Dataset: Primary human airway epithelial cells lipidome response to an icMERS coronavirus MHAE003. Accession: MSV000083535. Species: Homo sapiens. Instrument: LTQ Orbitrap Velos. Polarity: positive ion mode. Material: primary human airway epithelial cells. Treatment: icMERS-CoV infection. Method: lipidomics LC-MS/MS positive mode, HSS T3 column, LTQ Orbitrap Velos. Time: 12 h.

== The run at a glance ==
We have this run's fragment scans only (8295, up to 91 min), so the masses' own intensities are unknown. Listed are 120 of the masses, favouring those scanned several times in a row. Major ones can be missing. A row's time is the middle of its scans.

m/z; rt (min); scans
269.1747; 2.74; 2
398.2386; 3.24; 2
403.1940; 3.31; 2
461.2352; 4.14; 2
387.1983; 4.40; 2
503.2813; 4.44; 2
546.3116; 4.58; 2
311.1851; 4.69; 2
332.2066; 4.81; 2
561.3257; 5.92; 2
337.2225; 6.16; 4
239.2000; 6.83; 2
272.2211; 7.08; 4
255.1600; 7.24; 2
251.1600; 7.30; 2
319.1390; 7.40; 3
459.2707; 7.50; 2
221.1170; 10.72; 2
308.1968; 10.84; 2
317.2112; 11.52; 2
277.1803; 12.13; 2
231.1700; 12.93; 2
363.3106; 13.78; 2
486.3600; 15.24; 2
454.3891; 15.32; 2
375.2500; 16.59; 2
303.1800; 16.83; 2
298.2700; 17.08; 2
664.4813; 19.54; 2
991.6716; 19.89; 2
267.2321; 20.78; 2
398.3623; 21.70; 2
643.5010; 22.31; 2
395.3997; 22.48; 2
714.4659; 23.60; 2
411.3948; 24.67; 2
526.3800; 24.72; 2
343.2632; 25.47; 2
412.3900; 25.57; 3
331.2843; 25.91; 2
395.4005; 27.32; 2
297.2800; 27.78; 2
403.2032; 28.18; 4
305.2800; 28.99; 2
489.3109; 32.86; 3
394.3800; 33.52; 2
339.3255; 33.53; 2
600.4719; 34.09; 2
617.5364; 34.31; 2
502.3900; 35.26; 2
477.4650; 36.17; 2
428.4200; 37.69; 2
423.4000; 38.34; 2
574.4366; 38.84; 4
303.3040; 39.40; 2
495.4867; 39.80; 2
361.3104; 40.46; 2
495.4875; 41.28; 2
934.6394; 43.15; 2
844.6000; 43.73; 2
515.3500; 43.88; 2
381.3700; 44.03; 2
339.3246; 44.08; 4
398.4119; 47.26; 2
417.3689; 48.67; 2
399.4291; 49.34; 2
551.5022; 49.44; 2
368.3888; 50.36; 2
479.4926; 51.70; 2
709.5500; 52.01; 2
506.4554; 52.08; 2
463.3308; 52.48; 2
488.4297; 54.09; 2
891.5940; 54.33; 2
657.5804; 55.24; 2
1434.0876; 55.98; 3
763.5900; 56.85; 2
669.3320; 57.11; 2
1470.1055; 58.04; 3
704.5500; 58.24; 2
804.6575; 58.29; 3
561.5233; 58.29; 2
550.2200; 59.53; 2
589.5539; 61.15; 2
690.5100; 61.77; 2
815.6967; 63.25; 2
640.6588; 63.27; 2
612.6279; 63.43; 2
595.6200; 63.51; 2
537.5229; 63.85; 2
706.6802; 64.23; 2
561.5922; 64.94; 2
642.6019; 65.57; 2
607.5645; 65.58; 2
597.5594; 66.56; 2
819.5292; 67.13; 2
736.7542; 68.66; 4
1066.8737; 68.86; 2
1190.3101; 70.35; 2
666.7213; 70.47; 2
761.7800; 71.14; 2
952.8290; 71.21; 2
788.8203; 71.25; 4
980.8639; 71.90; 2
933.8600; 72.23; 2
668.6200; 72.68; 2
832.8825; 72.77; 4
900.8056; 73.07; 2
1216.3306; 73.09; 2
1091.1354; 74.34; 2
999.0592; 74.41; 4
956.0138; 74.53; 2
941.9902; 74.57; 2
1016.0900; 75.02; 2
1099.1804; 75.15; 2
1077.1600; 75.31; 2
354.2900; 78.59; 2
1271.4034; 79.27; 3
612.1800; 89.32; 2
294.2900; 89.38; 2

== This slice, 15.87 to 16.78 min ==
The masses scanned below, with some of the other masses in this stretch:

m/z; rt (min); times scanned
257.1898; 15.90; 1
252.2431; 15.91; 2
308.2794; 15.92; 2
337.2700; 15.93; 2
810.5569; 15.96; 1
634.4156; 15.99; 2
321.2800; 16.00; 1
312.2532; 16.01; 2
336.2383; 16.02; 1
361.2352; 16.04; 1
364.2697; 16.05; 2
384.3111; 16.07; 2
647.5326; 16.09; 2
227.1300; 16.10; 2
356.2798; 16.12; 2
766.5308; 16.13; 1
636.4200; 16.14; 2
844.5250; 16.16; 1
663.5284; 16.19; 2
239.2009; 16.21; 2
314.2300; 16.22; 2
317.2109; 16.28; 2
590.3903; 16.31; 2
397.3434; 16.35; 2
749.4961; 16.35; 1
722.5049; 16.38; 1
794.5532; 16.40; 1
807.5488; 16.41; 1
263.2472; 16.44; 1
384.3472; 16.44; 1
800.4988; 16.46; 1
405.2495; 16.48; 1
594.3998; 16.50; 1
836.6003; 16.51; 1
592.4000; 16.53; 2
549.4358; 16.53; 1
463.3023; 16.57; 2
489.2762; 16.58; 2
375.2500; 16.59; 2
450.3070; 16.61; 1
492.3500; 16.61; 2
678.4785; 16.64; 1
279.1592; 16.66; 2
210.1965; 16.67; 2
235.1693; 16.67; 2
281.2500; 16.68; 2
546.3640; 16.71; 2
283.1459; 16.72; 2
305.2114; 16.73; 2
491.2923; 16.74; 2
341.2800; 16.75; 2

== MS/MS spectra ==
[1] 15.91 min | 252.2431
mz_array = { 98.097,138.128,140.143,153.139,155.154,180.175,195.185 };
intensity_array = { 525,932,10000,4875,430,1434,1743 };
Ion C15H30N3+, likely [M+H]+ of C15H29N3; structure open.
Peak assignments:
98.097 C6H12N+
138.128 C9H16N+
140.143 C9H18N+
153.139 C9H17N2+ (C6H13N lost)
155.154 C9H19N2+ (C6H11N lost)
180.175 C12H22N+ (C3H8N2 lost)
195.185 C12H23N2+ (C3H7N lost)

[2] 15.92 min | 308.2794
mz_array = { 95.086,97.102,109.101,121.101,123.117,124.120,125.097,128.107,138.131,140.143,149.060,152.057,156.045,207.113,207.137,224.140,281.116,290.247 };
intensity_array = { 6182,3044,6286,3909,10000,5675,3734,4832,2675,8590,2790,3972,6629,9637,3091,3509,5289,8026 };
Small ions: 97.102 C7H13+, 95.086 C7H11+. No confident formula. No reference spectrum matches.

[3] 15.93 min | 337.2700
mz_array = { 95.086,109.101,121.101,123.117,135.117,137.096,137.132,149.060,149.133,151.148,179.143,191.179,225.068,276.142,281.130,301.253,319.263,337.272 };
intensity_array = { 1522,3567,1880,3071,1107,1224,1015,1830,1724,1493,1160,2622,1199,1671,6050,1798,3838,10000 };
Tentative composition C21H37O3+.
Peak assignments:
95.086 C7H11+
109.101 C8H13+
121.101 C9H13+
123.117 C9H15+
135.117 C10H15+
137.096 C9H13O+
137.132 C10H17+
149.060 C9H9O2+
149.133 C11H17+
151.148 C11H19+
179.143 C12H19O+
191.179 C14H23+
301.253 C21H33O+ (2 H2O lost)
319.263 C21H35O2+ (H2O lost)
337.272 precursor

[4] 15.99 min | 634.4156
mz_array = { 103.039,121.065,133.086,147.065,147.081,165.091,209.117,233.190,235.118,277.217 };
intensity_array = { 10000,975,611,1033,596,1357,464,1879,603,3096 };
Ion C32H60NO11+, likely [M+NH4]+ of C32H56O11; structure open.
Peak assignments:
103.039 C4H7O3+
121.065 C8H9O+
133.086 C6H13O3+
147.065 C6H11O4+
147.081 C10H11O+
165.091 C10H13O2+
209.117 C12H17O3+
233.190 C16H25O+
235.118 C10H19O6+
277.217 C18H29O2+
Structure candidates for C32H56O11 [M+NH4]+, most likely first:
0.16 CC(C)(C)CC(C)(C)c1ccc(OCCOCCOCCOCCOCCOCCOCCOCCOCC(=O)O)cc1 (in silico)
0.07 CCCCCCCCc1ccc(OCCOCCOCCOCCOCCOCCOCCOCCOCC(=O)O)cc1
0.04 CCCCCCCCc1ccccc1OCCOCCOCCOCCOCCOCCOCCOCCOCC(=O)O
0.73 not listed

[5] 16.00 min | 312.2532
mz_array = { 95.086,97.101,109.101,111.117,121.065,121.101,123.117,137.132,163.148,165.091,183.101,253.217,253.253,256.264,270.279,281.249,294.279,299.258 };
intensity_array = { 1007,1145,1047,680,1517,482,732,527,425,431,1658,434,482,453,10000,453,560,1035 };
Tentative composition C18H34NO3+. This scan alone may not settle the call.

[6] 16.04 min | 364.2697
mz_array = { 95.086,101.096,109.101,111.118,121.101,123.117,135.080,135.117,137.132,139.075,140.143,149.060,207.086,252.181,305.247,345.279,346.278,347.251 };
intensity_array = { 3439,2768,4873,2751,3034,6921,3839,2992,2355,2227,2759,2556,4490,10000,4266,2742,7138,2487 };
Small ions: 140.143 C9H18N+, 137.132 C10H17+, 135.117 C10H15+, 123.117 C9H15+, 121.101 C9H13+, 109.101 C8H13+, 95.086 C7H11+. No confident formula. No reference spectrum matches.

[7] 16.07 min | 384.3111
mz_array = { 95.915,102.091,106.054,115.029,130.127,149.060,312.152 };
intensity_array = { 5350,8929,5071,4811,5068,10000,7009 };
Tentative composition C22H42NO4+.

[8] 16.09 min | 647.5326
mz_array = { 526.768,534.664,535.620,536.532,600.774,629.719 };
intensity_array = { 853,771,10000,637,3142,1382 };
Reads as inorganic or metal-containing ion.

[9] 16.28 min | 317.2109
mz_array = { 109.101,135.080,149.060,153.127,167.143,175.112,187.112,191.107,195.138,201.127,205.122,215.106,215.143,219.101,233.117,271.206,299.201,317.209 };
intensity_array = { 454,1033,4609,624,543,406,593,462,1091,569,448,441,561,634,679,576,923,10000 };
Ion formula C20H29O3+; adduct and structure open.
Peak assignments:
109.101 C8H13+
135.080 C9H11O+
149.060 C9H9O2+
153.127 C10H17O+
167.143 C11H19O+
175.112 C12H15O+
187.112 C13H15O+
191.107 C12H15O2+
195.138 C12H19O2+
201.127 C14H17O+
205.122 C13H17O2+
215.106 C14H15O2+
215.143 C15H19O+
219.101 C13H15O3+ (C7H14 lost)
233.117 C14H17O3+ (C6H12 lost)
271.206 C19H27O+ (CH2O2 lost)
299.201 C20H27O2+ (H2O lost)
317.209 precursor

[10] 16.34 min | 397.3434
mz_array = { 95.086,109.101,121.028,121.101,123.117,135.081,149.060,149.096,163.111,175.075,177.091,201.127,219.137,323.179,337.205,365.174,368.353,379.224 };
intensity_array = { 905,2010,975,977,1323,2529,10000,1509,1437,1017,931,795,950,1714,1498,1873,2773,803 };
Small ions: 123.117 C9H15+, 121.101 C9H13+, 109.101 C8H13+, 95.086 C7H11+. No confident formula. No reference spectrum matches.

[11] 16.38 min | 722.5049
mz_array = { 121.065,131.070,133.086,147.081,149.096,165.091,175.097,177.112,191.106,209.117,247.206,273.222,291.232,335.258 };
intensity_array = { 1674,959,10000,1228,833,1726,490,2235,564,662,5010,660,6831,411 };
[M+NH4]+ of C37H68O12; a weak lead is CCCCCCCCCc1ccc(OCCOCCOCCOCCOCCOCCOCCOCCOCCOCCOCCO)cc1 or something close to it. Likely class: Phenol ethers.
Peak assignments:
121.065 C8H9O+
131.070 C6H11O3+
133.086 C6H13O3+
147.081 C10H11O+
149.096 C10H13O+
165.091 C10H13O2+
175.097 C8H15O4+
177.112 C8H17O4+
191.106 C12H15O2+
209.117 C12H17O3+
247.206 C17H27O+
273.222 C19H29O+
291.232 C19H31O2+
335.258 C21H35O3+
Structure candidates for C37H68O12 [M+NH4]+, most likely first:
0.39 CCCCCCCCCc1ccc(OCCOCCOCCOCCOCCOCCOCCOCCOCCOCCOCCO)cc1
0.05 CCCCCCC(C)(C)c1ccc(OCCOCCOCCOCCOCCOCCOCCOCCOCCOCCOCCO)cc1
0.05 CCC(C)CCC(CC)c1ccc(OCCOCCOCCOCCOCCOCCOCCOCCOCCOCCOCCO)cc1
0.04 CCCCCC(C)(CC)c1ccc(OCCOCCOCCOCCOCCOCCOCCOCCOCCOCCOCCO)cc1
0.47 not listed

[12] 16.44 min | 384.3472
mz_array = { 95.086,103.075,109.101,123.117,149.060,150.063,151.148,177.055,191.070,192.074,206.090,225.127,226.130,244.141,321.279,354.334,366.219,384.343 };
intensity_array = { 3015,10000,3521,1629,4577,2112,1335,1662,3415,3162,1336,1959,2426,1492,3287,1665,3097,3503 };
Tentative composition C23H46NO3+. This scan alone may not settle the call.

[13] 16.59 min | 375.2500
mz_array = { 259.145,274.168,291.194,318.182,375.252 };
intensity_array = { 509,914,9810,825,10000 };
Tentative composition C21H36NaO4+. This ion alone may not settle the call.

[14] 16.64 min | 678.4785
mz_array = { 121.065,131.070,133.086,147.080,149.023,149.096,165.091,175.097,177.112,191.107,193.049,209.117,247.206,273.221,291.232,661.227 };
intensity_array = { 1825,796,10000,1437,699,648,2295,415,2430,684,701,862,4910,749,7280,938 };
[M+NH4]+ of C35H64O11; a weak lead is CCCCCCCCCc1ccc(OCCOCCOCCOCCOCCOCCOCCOCCOCCOCCO)cc1 or something close to it. Likely class: Phenol ethers.
Peak assignments:
121.065 C8H9O+
131.070 C6H11O3+
133.086 C6H13O3+
147.080 C10H11O+
149.023 C8H5O3+
149.096 C10H13O+
165.091 C10H13O2+
175.097 C8H15O4+
177.112 C8H17O4+
191.107 C12H15O2+
193.049 C10H9O4+
209.117 C12H17O3+
247.206 C17H27O+
273.221 C19H29O+
291.232 C19H31O2+
Structure candidates for C35H64O11 [M+NH4]+, most likely first:
0.34 CCCCCCCCCc1ccc(OCCOCCOCCOCCOCCOCCOCCOCCOCCOCCO)cc1
0.06 CC(C)CC(C)CC(C)c1ccc(OCCOCCOCCOCCOCCOCCOCCOCCOCCOCCO)cc1
0.06 CCC(C)CCC(CC)c1ccc(OCCOCCOCCOCCOCCOCCOCCOCCOCCOCCO)cc1
0.04 CCCCCCC(C)(C)c1ccc(OCCOCCOCCOCCOCCOCCOCCOCCOCCOCCO)cc1
0.03 CC(C)CCCCCCc1ccc(OCCOCCOCCOCCOCCOCCOCCOCCOCCOCCO)cc1
0.47 not listed

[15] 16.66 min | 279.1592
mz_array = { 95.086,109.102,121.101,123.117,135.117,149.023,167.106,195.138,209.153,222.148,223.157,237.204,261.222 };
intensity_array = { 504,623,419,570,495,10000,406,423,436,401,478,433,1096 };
Ion C16H23O4+, likely [M+H]+ of C16H22O4; structure open. Likely class: Benzene and substituted derivatives. This scan alone may not settle the call.
Peak assignments:
95.086 C7H11+
109.102 C8H13+
121.101 C9H13+
123.117 C9H15+
135.117 C10H15+
149.023 C8H5O3+
167.106 C10H15O2+
195.138 C12H19O2+ (C4H4O2 lost)
209.153 C13H21O2+ (C3H2O2 lost)
Structure candidates for C16H22O4 [M+H]+, most likely first:
0.15 Octyl hydrogen phthalate, CCCCCCCCOC(=O)c1ccccc1C(=O)O
0.11 Dibutyl phthalate, CCCCOC(=O)c1ccccc1C(=O)OCCCC
0.08 Diisobutyl phthalate, CC(C)COC(=O)c1ccccc1C(=O)OCC(C)C
0.07 MEHP, CCCCC(CC)COC(=O)c1ccccc1C(=O)O
0.59 not listed

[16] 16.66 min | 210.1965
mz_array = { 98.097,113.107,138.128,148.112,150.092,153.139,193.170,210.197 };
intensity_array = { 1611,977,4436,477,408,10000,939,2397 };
Ion C12H24N3+, likely [M+H]+ of C12H23N3; structure open.
Peak assignments:
98.097 C6H12N+
113.107 C6H13N2+ (C6H11N lost)
138.128 C9H16N+ (C3H8N2 lost)
153.139 C9H17N2+ (C3H7N lost)
193.170 C12H21N2+ (NH3 lost)
210.197 precursor

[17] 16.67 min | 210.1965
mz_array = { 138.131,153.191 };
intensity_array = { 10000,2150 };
Ion formula C12H24N3+; adduct and structure open. This scan alone may not settle the call. Some main peaks are unassigned, so the spectrum may be mixed.

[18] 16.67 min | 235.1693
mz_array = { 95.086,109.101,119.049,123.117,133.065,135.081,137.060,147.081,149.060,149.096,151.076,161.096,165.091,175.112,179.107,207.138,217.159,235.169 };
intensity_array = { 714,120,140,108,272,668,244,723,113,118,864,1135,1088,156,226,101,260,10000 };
Ion C15H23O2+, likely [M+H]+ of C15H22O2; structure open.
Peak assignments:
95.086 C7H11+
109.101 C8H13+
119.049 C8H7O+
123.117 C9H15+
133.065 C9H9O+
135.081 C9H11O+
137.060 C8H9O2+ (C7H14 lost)
147.081 C10H11O+ (C5H12O lost)
149.060 C9H9O2+ (C6H14 lost)
149.096 C10H13O+ (C5H10O lost)
151.076 C9H11O2+ (C6H12 lost)
161.096 C11H13O+ (C4H10O lost)
165.091 C10H13O2+ (C5H10 lost)
175.112 C12H15O+ (C3H8O lost)
179.107 C11H15O2+ (C4H8 lost)
207.138 C13H19O2+ (C2H4 lost)
217.159 C15H21O+ (H2O lost)
235.169 precursor

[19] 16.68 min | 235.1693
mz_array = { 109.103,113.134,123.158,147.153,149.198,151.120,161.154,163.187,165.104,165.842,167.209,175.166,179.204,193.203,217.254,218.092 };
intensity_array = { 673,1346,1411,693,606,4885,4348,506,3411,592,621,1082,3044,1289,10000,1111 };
Ion formula C15H23O2+; adduct and structure open. This scan alone may not settle the call. Some main peaks are unassigned, so the spectrum may be mixed.

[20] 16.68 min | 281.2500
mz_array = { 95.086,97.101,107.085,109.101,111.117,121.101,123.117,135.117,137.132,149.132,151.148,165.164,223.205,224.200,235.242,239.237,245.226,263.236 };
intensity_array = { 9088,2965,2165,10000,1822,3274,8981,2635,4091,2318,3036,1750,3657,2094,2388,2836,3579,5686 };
No confident formula. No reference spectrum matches.

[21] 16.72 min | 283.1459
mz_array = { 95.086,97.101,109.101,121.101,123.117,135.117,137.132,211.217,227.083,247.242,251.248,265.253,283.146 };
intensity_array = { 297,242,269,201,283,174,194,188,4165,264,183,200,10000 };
Losses from the precursor: C4H8 to 227.083. Small ions: 123.117 C9H15+, 109.101 C8H13+, 97.101 C7H13+, 95.086 C7H11+. No confident formula. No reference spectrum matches.

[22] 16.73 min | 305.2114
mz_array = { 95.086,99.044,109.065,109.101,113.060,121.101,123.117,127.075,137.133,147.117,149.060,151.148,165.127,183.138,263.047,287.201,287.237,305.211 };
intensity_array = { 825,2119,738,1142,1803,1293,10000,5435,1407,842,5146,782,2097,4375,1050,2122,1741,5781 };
Ion C19H29O3+, likely [M+H]+ of C19H28O3; structure open.
Peak assignments:
95.086 C7H11+
99.044 C5H7O2+
109.065 C7H9O+
109.101 C8H13+
113.060 C6H9O2+
121.101 C9H13+
123.117 C9H15+
127.075 C7H11O2+
137.133 C10H17+
147.117 C11H15+
149.060 C9H9O2+
151.148 C11H19+
165.127 C11H17O+
183.138 C11H19O2+
287.201 C19H27O2+ (H2O lost)
305.211 precursor

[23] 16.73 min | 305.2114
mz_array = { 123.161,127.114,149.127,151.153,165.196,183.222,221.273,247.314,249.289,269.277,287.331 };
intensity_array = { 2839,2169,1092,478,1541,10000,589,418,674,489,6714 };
Ion formula C19H29O3+; adduct and structure open. This scan alone may not settle the call. Some main peaks are unassigned, so the spectrum may be mixed.

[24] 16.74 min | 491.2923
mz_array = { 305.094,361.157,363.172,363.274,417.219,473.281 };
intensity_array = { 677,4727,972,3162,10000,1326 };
Losses from the precursor: H2O to 473.281. Formula candidates: C27H43N2O4S+, score 0.51. The first would be C27H42N2O4S as [M+H]+. Under C27H43N2O4S+: assigned product ions: 473.281 C27H41N2O3S+, 417.219 C23H33N2O3S+, 363.274 C23H39OS+, 363.172 C19H27N2O3S+, 361.157 C19H25N2O3S+, 305.094 C15H17N2O3S+. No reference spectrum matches.

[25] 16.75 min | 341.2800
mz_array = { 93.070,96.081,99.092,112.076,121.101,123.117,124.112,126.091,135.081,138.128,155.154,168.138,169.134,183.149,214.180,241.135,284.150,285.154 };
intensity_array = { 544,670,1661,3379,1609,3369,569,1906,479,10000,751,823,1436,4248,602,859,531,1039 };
Tentative composition C19H37N2O3+.
Peak assignments:
93.070 C7H9+
96.081 C6H10N+
99.092 C5H11N2+
112.076 C6H10NO+
121.101 C9H13+
123.117 C9H15+
124.112 C8H14N+
126.091 C7H12NO+
135.081 C9H11O+
138.128 C9H16N+
155.154 C9H19N2+
168.138 C10H18NO+
169.134 C9H17N2O+
183.149 C10H19N2O+
214.180 C12H24NO2+

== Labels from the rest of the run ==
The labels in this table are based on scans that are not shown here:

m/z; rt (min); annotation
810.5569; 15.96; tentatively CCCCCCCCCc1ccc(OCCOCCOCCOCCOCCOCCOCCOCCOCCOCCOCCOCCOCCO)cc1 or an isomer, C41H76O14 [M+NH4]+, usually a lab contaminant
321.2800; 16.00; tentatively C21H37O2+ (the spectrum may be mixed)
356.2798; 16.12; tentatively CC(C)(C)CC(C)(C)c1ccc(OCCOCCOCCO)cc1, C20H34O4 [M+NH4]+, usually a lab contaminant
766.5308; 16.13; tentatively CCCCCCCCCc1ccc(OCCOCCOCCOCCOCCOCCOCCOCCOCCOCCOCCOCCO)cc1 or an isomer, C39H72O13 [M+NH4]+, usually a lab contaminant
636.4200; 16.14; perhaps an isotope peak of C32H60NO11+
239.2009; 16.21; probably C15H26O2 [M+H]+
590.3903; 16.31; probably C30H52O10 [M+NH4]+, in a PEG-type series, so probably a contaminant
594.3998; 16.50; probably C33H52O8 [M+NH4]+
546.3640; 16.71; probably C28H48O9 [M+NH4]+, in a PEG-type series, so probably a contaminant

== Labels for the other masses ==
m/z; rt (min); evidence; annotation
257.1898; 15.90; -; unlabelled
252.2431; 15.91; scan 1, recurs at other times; probably C15H29N3 [M+H]+ (perhaps background, or a peak's tail)
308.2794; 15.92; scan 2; unlabelled
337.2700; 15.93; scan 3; tentatively C21H37O3+
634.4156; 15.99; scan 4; probably C32H56O11 [M+NH4]+, in a PEG-type series, so probably a contaminant
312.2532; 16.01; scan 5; tentatively C18H34NO3+
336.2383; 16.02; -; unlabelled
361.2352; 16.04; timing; probably [M+Na]+ of the molecule that gives 356.2798 (tentatively CC(C)(C)CC(C)(C)c1ccc(OCCOCCOCCO)cc1), usually a lab contaminant
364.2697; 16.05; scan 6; unlabelled
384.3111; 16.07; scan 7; tentatively C22H42NO4+
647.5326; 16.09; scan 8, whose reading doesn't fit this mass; unlabelled
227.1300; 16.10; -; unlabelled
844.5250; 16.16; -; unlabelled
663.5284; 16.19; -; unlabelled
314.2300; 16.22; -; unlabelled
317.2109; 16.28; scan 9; C20H29O3+
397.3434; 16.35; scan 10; unlabelled
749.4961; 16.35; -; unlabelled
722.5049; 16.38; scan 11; tentatively CCCCCCCCCc1ccc(OCCOCCOCCOCCOCCOCCOCCOCCOCCOCCOCCO)cc1 or an isomer, C37H68O12 [M+NH4]+, usually a lab contaminant
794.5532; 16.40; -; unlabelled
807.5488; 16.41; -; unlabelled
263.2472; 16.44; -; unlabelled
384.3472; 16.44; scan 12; tentatively C23H46NO3+
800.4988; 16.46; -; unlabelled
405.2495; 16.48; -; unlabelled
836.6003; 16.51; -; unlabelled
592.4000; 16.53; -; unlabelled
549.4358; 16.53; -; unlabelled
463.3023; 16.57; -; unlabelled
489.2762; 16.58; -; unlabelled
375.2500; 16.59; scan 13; tentatively C21H36NaO4+
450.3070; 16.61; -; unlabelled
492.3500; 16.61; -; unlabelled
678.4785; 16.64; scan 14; tentatively CCCCCCCCCc1ccc(OCCOCCOCCOCCOCCOCCOCCOCCOCCOCCO)cc1 or an isomer, C35H64O11 [M+NH4]+, usually a lab contaminant
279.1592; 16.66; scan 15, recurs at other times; probably C16H22O4 [M+H]+ (perhaps background, or a peak's tail)
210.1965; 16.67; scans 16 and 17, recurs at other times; probably C12H23N3 [M+H]+ (perhaps background, or a peak's tail)
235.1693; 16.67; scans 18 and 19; probably C15H22O2 [M+H]+
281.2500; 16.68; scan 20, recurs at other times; unlabelled (perhaps background, or a peak's tail)
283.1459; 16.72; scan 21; unlabelled
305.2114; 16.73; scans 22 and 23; probably C19H28O3 [M+H]+
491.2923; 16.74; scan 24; unlabelled
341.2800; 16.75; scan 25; tentatively C19H37N2O3+

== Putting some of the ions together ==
- At 16.12 min, 2 masses probably come from one molecule, tentatively CC(C)(C)CC(C)(C)c1ccc(OCCOCCOCCO)cc1 (C20H34O4), usually a lab contaminant: 356.2798 [M+NH4]+ and 361.2352 [M+Na]+.